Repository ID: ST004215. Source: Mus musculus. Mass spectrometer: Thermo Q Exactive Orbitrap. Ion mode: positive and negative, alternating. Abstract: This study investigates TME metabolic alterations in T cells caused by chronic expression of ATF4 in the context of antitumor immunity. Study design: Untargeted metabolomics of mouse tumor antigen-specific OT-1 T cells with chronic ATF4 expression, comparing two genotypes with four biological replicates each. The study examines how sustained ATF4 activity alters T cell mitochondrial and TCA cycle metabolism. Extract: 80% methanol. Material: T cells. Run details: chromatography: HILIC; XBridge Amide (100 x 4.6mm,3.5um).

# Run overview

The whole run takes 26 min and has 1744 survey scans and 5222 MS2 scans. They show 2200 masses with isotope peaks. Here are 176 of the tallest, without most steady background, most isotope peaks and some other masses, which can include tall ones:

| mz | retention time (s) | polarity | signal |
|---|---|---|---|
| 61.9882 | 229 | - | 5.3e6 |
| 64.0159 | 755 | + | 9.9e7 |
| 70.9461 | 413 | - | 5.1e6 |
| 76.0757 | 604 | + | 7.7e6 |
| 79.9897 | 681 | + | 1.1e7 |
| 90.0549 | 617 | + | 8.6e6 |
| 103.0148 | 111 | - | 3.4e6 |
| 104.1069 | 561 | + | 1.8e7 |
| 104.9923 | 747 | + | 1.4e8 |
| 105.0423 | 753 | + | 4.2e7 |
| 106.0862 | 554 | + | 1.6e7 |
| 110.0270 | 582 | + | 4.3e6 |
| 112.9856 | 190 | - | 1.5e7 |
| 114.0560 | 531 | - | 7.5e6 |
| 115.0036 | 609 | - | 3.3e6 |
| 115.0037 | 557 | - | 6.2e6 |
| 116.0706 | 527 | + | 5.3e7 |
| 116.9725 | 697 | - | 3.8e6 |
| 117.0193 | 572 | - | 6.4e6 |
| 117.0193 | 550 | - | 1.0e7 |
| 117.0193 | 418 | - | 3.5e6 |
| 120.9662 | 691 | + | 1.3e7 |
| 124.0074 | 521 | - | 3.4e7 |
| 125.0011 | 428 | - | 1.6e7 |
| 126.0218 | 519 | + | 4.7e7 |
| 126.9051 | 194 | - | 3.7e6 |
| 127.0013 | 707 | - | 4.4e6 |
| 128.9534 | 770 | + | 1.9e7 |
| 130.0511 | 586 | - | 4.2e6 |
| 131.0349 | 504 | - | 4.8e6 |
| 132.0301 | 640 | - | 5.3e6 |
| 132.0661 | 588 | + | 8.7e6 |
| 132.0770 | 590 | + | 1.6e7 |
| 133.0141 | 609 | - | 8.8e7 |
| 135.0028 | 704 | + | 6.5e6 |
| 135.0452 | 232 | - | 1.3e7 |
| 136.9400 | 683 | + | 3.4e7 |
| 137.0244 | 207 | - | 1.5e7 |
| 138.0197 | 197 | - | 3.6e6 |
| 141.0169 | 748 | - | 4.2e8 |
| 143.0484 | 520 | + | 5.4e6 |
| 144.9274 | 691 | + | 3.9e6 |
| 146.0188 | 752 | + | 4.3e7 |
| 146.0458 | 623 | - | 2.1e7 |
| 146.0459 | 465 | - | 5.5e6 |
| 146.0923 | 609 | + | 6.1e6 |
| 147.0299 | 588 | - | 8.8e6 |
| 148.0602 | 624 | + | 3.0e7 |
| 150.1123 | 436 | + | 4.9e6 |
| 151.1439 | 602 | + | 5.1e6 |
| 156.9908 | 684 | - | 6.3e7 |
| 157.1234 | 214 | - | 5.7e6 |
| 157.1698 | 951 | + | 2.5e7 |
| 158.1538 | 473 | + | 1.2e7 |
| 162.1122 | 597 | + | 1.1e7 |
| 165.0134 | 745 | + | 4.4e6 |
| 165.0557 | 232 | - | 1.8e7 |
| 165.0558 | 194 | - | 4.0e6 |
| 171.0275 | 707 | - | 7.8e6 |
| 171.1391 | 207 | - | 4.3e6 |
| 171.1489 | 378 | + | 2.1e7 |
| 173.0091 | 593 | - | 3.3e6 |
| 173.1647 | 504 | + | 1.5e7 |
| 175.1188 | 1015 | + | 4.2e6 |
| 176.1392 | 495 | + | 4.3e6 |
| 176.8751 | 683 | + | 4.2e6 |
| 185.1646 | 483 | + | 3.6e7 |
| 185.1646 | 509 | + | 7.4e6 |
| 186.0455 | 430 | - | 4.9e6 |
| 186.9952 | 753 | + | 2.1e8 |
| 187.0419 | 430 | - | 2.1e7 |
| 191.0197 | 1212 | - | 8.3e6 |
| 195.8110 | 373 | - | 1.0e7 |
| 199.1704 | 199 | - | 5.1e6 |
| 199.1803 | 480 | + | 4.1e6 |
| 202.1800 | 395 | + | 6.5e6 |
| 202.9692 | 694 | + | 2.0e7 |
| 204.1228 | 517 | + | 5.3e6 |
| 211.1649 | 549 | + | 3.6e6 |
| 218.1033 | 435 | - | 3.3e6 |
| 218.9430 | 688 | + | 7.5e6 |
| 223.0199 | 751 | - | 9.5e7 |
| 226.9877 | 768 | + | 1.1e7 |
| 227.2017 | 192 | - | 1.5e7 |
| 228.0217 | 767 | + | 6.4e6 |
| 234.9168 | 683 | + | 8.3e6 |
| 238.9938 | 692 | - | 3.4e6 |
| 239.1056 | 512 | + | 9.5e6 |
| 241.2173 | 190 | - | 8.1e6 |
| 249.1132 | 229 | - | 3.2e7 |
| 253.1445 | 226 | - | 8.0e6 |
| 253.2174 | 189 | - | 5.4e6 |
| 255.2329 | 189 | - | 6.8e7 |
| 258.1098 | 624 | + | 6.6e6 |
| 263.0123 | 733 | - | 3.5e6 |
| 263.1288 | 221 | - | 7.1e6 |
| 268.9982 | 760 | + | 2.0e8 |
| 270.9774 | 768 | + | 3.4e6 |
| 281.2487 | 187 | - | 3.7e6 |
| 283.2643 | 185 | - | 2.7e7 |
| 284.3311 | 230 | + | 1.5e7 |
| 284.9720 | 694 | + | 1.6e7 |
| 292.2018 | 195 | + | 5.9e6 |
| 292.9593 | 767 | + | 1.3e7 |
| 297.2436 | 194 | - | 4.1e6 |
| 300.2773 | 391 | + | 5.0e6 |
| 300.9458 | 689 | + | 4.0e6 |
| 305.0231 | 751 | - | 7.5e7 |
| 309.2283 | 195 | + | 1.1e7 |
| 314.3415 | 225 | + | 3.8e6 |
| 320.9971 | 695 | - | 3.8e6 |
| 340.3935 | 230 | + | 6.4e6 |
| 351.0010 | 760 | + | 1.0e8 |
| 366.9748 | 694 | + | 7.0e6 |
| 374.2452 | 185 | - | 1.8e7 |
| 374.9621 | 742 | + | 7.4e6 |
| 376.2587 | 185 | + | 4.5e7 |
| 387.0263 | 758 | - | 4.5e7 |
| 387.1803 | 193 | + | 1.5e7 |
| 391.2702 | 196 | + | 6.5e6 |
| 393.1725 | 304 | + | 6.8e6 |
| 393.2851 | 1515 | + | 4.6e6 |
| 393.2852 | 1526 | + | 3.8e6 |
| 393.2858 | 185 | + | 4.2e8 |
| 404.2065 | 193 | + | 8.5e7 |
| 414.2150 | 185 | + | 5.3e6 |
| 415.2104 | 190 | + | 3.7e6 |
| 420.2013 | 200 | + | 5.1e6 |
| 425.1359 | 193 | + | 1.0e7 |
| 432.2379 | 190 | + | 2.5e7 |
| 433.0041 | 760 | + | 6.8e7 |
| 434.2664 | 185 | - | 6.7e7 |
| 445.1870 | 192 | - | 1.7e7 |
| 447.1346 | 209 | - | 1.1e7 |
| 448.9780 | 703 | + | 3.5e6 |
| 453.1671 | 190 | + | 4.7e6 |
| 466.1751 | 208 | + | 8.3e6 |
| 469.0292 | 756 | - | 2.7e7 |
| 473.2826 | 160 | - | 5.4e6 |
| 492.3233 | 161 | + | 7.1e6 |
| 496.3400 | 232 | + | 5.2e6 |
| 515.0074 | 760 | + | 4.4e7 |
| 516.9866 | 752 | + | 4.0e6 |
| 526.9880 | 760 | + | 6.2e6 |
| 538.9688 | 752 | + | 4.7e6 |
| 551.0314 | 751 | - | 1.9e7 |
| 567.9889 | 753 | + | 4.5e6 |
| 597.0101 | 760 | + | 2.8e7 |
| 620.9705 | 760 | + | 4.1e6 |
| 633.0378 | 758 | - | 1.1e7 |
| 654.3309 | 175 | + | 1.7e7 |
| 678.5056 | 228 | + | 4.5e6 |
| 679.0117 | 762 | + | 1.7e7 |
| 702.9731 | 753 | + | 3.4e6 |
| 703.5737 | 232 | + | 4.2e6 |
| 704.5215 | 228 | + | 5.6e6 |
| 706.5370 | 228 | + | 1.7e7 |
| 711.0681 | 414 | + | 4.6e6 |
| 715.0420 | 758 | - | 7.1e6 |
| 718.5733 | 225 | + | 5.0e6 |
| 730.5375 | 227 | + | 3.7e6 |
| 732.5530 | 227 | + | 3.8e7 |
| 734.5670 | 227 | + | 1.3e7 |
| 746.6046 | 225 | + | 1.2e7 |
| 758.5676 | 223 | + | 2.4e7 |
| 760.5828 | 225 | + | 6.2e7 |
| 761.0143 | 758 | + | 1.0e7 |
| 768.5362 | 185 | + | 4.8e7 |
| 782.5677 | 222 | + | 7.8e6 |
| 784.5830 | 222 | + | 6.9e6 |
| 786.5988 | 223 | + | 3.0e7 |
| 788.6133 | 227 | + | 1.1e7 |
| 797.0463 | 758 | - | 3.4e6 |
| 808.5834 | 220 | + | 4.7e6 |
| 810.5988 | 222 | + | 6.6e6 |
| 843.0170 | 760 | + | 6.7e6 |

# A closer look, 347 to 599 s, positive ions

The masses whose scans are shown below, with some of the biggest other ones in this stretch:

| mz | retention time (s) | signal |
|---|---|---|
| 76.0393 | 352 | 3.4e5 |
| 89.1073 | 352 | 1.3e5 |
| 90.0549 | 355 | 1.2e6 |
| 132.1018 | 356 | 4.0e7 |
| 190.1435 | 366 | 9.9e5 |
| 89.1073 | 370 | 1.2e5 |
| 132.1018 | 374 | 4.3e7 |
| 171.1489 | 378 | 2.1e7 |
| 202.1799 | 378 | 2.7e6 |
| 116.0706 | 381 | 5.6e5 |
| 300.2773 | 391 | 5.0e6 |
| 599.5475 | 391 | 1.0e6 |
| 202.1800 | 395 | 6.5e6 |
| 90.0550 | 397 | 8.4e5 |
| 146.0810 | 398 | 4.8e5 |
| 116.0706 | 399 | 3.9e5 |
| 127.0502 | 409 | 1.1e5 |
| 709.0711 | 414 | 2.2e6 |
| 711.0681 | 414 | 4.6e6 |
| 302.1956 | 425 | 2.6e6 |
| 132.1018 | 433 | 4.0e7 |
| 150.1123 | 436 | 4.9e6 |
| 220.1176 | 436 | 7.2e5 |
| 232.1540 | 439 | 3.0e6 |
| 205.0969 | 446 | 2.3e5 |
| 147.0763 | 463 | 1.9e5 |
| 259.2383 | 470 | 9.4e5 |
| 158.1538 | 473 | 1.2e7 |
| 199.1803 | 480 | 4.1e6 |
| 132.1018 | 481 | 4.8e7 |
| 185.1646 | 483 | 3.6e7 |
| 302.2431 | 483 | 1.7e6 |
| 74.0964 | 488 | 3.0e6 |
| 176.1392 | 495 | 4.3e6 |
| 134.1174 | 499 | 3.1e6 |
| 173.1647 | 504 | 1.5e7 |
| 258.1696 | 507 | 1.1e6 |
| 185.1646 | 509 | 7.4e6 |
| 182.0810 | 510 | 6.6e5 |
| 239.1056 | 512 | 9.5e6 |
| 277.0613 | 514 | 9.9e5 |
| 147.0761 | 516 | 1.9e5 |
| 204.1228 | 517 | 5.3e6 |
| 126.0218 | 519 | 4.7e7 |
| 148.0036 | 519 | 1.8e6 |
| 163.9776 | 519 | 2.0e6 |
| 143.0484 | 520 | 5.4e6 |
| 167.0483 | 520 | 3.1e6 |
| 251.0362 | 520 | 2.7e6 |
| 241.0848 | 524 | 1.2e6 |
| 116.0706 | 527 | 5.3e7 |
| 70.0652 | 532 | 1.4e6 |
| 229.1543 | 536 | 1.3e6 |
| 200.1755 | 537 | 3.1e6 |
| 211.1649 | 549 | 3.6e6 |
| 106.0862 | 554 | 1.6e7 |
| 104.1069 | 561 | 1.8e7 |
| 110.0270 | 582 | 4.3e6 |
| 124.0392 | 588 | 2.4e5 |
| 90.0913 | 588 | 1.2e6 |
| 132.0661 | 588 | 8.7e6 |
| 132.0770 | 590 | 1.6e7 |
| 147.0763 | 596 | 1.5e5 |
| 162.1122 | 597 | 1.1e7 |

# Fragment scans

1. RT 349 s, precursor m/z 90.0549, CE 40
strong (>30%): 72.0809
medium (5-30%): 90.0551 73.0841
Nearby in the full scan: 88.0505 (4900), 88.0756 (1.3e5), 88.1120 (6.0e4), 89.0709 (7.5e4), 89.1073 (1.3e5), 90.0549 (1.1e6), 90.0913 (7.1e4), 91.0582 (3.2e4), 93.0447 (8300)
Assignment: The ion is C3H8NO2+. Some main peaks are unassigned, so the spectrum may be mixed.

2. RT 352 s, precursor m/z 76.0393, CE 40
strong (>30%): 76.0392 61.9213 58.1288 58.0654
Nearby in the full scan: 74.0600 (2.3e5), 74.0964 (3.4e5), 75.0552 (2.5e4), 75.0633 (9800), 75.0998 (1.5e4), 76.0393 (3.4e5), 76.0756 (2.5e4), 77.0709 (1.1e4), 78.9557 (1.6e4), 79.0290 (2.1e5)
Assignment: Best ion formula, uncertain: C2H6NO2+. A better scan would help confirm this. Some main peaks are unassigned, so the spectrum may be mixed.

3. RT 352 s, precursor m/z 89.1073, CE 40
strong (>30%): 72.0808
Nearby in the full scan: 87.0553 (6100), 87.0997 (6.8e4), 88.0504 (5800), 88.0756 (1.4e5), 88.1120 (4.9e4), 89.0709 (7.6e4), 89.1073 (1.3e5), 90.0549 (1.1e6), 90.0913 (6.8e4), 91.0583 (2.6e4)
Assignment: Ion C4H13N2+, likely [M+H]+ of C4H12N2; structure open.
Peak assignments: 72.0808: C4H10N+ (NH3 lost)
Ranked candidates for C4H12N2 [M+H]+: 36% Putrescine, NCCCCN | 5% 1,1-Dimethylethylenediamine, CN(C)CCN | 59% not listed

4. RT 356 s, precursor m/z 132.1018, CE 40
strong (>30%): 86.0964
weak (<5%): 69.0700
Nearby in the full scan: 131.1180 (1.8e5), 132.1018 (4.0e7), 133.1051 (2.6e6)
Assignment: Tentatively Isoleucine, CCC(C)C(N)C(=O)O or a related isomer (C6H13NO2, [M+H]+). Class: Carboxylic acids and derivatives.
Peak assignments: 86.0964: C5H12N+ (CH2O2 lost) | 69.0700: C5H9+ (CH5NO2 lost)
Ranked candidates for C6H13NO2 [M+H]+: 26% Isoleucine, CCC(C)C(N)C(=O)O | 9% Leucine, CC(C)CC(N)C(=O)O | 3% Norleucine, CCCCC(N)C(=O)O | 62% not listed

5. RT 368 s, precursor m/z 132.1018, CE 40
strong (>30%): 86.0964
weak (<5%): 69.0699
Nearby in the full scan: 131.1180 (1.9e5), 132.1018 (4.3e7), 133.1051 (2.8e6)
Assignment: Ion C6H14NO2+, likely [M+H]+ of C6H13NO2; structure open.
Peak assignments: 86.0964: C5H12N+ (CH2O2 lost) | 69.0699: C5H9+ (CH5NO2 lost)
Ranked candidates for C6H13NO2 [M+H]+: 28% Leucine, CC(C)CC(N)C(=O)O | 8% Isoleucine, CCC(C)C(N)C(=O)O | 64% not listed

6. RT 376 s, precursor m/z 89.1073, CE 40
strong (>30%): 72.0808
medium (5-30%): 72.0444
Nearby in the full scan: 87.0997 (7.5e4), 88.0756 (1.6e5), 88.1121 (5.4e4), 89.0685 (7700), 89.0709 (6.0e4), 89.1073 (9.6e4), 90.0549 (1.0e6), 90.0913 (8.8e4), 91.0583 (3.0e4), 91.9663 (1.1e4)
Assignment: [M+H]+ of C4H12N2, probably Putrescine, NCCCCN. Class: Organonitrogen compounds. A better scan would help confirm this.
Peak assignments: 72.0808: C4H10N+ (NH3 lost)
Ranked candidates for C4H12N2 [M+H]+: 85% Putrescine, NCCCCN | 15% not listed

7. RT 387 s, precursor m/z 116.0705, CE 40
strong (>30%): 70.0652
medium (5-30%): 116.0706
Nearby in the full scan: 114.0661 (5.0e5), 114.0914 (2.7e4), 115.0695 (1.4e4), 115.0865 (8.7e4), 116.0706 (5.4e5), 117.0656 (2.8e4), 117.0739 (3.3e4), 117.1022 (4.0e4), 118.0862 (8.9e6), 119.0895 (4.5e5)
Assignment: [M+H]+ of C5H9NO2, probably Proline, O=C(O)C1CCCN1. Class: Carboxylic acids and derivatives. A better scan would help confirm this.
Peak assignments: 116.0706: precursor | 70.0652: C4H8N+ pyrrolinium (proline/pyrrolidine immonium)
Ranked candidates for C5H9NO2 [M+H]+: 86% Proline, O=C(O)C1CCCN1 | 14% not listed

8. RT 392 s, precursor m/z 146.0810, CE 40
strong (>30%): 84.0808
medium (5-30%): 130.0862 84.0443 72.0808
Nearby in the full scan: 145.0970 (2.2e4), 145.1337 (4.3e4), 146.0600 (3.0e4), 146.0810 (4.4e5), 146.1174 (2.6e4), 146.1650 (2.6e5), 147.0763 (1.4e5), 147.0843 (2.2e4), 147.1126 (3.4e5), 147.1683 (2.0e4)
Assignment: The ion is C6H12NO3+.
Peak assignments: 84.0808: C5H10N+ (CH2O3 lost) | 84.0443: C4H6NO+ (C2H6O2 lost) | 72.0808: C4H10N+ (C2H2O3 lost)

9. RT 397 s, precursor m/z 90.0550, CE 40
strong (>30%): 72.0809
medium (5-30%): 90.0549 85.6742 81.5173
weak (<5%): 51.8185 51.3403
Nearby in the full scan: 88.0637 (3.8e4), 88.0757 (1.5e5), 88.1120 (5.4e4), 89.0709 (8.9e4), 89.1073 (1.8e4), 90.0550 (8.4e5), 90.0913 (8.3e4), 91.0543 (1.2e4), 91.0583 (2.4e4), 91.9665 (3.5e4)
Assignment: The ion is C3H8NO2+. A better scan would help confirm this. Some main peaks are unassigned, so the spectrum may be mixed.

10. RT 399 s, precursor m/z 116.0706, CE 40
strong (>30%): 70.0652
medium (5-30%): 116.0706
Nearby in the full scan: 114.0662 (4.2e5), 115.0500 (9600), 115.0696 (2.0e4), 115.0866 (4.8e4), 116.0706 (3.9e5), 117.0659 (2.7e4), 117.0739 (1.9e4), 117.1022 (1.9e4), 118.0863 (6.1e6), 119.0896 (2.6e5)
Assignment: [M+H]+ of C5H9NO2; probably Proline, O=C(O)C1CCCN1 or a near isomer. Class: Carboxylic acids and derivatives.
Peak assignments: 116.0706: precursor | 70.0652: C4H8N+ (CH2O2 lost)
Ranked candidates for C5H9NO2 [M+H]+: 49% Proline, O=C(O)C1CCCN1 | 51% not listed

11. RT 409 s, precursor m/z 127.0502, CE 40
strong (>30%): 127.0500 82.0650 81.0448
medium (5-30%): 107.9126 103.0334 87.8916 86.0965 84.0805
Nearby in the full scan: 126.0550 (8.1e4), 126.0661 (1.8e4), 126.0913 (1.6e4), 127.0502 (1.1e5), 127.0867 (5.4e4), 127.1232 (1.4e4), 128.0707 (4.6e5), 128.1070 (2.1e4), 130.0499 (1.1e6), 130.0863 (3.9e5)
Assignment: Ion C5H7N2O2+, likely [M+H]+ of C5H6N2O2; structure open.
Peak assignments: 127.0500: precursor | 81.0448: C4H5N2+ (CH2O2 lost)
Ranked candidates for C5H6N2O2 [M+H]+: 33% 4-imidazoleacetic acid, O=C(O)Cc1cnc[nH]1 | 67% not listed

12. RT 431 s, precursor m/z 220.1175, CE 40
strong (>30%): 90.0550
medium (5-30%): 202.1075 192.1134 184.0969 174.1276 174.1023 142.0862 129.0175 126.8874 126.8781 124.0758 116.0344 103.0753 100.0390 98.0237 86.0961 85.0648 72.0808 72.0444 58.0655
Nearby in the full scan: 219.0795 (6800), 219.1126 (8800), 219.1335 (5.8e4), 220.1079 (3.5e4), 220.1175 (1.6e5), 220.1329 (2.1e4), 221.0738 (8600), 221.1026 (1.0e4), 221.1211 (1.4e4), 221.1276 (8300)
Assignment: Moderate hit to pantothenic acid, CC(C)(CO)C(O)C(=O)NCCC(=O)O; C9H17NO5 as [M+H]+. The formula is firmer than the structure. (Organic oxygen compounds > Organooxygen compounds).
Peak assignments: 202.1075: C9H16NO4+ (H2O lost) | 184.0969: C9H14NO3+ (2 H2O lost) | 142.0862: C7H12NO2+ (C2H6O3 lost) | 124.0758: C7H10NO+ | 116.0344: C4H6NO3+ (C5H12O2 lost) | 98.0237: C4H4NO2+ | 90.0550: C3H8NO2+ (C6H10O3 lost) | 85.0648: C5H9O+ (C4H9NO4 lost) | 72.0444: C3H6NO+ (C6H12O4 lost)

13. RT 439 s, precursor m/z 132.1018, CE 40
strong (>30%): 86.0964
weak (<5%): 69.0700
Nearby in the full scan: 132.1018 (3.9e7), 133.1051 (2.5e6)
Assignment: Ion C6H14NO2+, likely [M+H]+ of C6H13NO2; structure open. Class: Carboxylic acids and derivatives.
Peak assignments: 86.0964: C5H12N+ (CH2O2 lost) | 69.0700: C5H9+ (CH5NO2 lost)
Ranked candidates for C6H13NO2 [M+H]+: 28% Leucine, CC(C)CC(N)C(=O)O | 8% Isoleucine, CCC(C)C(N)C(=O)O | 64% not listed

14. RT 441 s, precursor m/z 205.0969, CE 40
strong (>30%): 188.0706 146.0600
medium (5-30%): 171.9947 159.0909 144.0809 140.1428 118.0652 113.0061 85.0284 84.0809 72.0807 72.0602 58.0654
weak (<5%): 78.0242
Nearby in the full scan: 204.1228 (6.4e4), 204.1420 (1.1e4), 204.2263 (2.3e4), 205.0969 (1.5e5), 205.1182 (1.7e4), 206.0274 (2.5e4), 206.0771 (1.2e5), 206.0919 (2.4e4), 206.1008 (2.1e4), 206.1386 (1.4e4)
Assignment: Level 3: C11H12N2O2 | [M+H]+ | Tryptophan or isomer | NC(Cc1c[nH]c2ccccc12)C(=O)O Ambiguous: O=C(O)CNCc1c[nH]c2ccccc12 fits too.
Peak assignments: 188.0706: C11H10NO2+ (NH3 lost) | 159.0909: C10H11N2+ (CH2O2 lost) | 146.0600: C9H8NO+ (C2H5NO lost) | 144.0809: C10H10N+ (CH3NO2 lost) | 118.0652: C8H8N+ (C3H5NO2 lost)

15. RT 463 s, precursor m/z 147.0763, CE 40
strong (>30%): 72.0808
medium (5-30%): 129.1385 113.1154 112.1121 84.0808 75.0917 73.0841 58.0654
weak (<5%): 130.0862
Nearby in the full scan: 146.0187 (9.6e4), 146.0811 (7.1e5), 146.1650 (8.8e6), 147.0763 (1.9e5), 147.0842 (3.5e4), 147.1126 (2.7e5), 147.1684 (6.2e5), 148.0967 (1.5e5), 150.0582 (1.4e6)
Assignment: The ion is C5H11N2O3+.
Peak assignments: 75.0917: C3H11N2+ (C2O3 lost) | 72.0808: C4H10N+ (CHNO3 lost) | 58.0654: C3H8N+ (C2H3NO3 lost)

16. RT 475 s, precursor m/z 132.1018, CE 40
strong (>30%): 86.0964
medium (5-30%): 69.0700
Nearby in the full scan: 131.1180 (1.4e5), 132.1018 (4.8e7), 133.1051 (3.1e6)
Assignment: Ion C6H14NO2+, likely [M+H]+ of C6H13NO2; structure open. Class: Carboxylic acids and derivatives.
Peak assignments: 86.0964: C5H12N+ (CH2O2 lost) | 69.0700: C5H9+ (CH5NO2 lost)

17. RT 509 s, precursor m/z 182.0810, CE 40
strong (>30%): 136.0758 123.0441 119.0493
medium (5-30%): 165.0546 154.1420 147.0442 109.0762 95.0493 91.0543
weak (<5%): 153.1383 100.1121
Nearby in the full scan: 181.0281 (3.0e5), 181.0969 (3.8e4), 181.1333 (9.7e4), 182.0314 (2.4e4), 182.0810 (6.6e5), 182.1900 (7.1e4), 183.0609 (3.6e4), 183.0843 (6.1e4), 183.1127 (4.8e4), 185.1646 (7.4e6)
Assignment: C9H11NO3, seen as [M+H]+. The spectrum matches Tyrosine, NC(Cc1ccc(O)cc1)C(=O)O (MSI level 2).
Peak assignments: 165.0546: C9H9O3+ (NH3 lost) | 147.0442: C9H7O2+ (H2O + NH3 lost) | 136.0758: C8H10NO+ (CH2O2 lost) | 123.0441: C7H7O2+ (C2H5NO lost) | 119.0493: C8H7O+ (CH5NO2 lost) | 95.0493: C6H7O+ (C3H5NO2 lost) | 91.0543: C7H7+ (C2H5NO3 lost)

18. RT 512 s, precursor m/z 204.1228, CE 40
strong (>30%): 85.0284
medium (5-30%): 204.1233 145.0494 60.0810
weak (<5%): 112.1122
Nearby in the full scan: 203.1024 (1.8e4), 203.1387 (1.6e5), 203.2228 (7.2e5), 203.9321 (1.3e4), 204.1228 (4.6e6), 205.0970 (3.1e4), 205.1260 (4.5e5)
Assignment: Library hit: Acetylcarnitine; C9H17NO4; [M+H]+; CC(=O)OC(CC(=O)[O-])C[N+](C)(C)C. In shorthand, CAR 2:0. Class: Fatty Acyls.
Peak assignments: 204.1233: precursor | 145.0494: C6H9O4+ (C3H9N lost) | 85.0284: C4H5O2+ acylcarnitine marker | 60.0810: C3H10N+ protonated trimethylamine

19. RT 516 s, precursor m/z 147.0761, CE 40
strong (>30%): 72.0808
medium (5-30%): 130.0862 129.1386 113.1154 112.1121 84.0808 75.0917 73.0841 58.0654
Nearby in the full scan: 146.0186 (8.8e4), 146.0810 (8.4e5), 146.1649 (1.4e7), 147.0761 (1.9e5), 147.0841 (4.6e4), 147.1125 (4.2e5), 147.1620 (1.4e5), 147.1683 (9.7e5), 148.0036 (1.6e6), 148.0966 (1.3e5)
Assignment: The ion is C5H11N2O3+.
Peak assignments: 75.0917: C3H11N2+ (C2O3 lost) | 72.0808: C4H10N+ (CHNO3 lost) | 58.0654: C3H8N+ (C2H3NO3 lost)

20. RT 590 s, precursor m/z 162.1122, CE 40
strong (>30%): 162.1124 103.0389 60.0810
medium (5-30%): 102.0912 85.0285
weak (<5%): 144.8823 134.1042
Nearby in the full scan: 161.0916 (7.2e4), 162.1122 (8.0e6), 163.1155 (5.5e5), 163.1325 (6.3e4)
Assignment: The ion is C7H16NO3+.
Peak assignments: 162.1124: precursor | 103.0389: C4H7O3+ (C3H9N lost) | 102.0912: C5H12NO+ (C2H4O2 lost) | 85.0285: C4H5O2+ | 60.0810: C3H10N+ (C4H6O3 lost)

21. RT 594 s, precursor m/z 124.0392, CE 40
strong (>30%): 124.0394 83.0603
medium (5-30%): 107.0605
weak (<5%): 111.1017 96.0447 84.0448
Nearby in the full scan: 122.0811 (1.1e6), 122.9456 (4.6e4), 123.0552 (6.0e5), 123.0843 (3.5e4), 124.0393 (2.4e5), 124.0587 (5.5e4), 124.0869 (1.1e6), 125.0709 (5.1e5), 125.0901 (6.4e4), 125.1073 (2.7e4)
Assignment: Best ion formula, uncertain: C6H6NO2+. The spectrum may be mixed.

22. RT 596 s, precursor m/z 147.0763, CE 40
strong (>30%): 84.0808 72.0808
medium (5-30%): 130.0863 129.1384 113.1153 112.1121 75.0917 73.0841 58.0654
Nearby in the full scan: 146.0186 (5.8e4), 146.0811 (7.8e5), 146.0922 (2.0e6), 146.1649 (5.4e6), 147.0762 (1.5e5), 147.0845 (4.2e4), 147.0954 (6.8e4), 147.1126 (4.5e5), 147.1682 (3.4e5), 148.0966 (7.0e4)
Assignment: The ion is C5H11N2O3+. The spectrum may be mixed.

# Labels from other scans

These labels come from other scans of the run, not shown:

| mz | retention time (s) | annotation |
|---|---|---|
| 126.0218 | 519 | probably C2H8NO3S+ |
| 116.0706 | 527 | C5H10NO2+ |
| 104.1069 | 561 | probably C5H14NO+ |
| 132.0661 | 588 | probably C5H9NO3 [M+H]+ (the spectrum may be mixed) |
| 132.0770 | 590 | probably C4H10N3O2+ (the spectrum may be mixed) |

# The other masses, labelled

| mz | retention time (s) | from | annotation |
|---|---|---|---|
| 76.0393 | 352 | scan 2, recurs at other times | tentatively C2H6NO2+ (the spectrum may be mixed) (perhaps background, or a peak's tail) |
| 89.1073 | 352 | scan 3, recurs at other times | probably C4H12N2 [M+H]+ (perhaps background, or a peak's tail) |
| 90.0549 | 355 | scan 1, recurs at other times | probably C3H8NO2+ (the spectrum may be mixed) (perhaps background, or a peak's tail) |
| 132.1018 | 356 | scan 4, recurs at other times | tentatively Isoleucine or an isomer, C6H13NO2 [M+H]+ (perhaps background, or a peak's tail) |
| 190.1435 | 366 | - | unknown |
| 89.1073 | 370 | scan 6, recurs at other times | likely Putrescine, C4H12N2 [M+H]+ (perhaps background, or a peak's tail) |
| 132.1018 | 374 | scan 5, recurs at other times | probably C6H13NO2 [M+H]+ (perhaps background, or a peak's tail) |
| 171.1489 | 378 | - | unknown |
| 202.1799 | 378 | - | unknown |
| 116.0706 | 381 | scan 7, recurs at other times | likely Proline, C5H9NO2 [M+H]+ (perhaps background, or a peak's tail) |
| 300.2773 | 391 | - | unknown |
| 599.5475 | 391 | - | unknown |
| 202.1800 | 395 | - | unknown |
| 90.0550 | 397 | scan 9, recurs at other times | probably C3H8NO2+ (the spectrum may be mixed) (perhaps background, or a peak's tail) |
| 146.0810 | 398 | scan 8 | C6H12NO3+ |
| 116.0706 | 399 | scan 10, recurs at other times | likely Proline or an isomer, C5H9NO2 [M+H]+ (perhaps background, or a peak's tail) |
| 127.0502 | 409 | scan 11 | probably C5H6N2O2 [M+H]+ |
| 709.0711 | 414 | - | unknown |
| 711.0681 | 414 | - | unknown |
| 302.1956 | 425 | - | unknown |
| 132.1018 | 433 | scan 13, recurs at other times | probably C6H13NO2 [M+H]+ (perhaps background, or a peak's tail) |
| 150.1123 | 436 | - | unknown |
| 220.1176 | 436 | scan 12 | tentatively pantothenic acid or an isomer, C9H17NO5 [M+H]+ |
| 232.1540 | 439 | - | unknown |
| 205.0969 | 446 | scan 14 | tentatively Tryptophan or an isomer, C11H12N2O2 [M+H]+ |
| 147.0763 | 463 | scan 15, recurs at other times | C5H11N2O3+ (perhaps background, or a peak's tail) |
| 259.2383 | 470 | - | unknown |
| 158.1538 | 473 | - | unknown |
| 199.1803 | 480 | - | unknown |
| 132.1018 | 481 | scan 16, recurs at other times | probably C6H13NO2 [M+H]+ (perhaps background, or a peak's tail) |
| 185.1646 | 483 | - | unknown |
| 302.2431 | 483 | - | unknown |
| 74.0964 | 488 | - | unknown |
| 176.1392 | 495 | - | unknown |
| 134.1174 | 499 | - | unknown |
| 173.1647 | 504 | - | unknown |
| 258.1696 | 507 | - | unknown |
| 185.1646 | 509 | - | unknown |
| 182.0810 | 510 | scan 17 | putatively Tyrosine, C9H11NO3 [M+H]+ |
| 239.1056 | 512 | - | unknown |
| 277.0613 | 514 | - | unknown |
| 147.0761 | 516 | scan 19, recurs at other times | C5H11N2O3+ (perhaps background, or a peak's tail) |
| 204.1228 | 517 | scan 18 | putatively Acetylcarnitine, C9H17NO4 [M+H]+ |
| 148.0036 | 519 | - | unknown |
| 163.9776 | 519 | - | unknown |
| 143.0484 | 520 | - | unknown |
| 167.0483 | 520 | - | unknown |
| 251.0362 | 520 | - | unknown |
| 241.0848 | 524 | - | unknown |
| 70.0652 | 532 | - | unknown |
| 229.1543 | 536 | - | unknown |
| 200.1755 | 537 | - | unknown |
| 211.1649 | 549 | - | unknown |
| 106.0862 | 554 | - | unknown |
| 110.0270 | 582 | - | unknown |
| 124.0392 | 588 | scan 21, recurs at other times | tentatively C6H6NO2+ (the spectrum may be mixed) (perhaps background, or a peak's tail) |
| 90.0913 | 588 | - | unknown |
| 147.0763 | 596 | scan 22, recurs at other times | probably C5H11N2O3+ (the spectrum may be mixed) (perhaps background, or a peak's tail) |
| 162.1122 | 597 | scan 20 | C7H16NO3+ |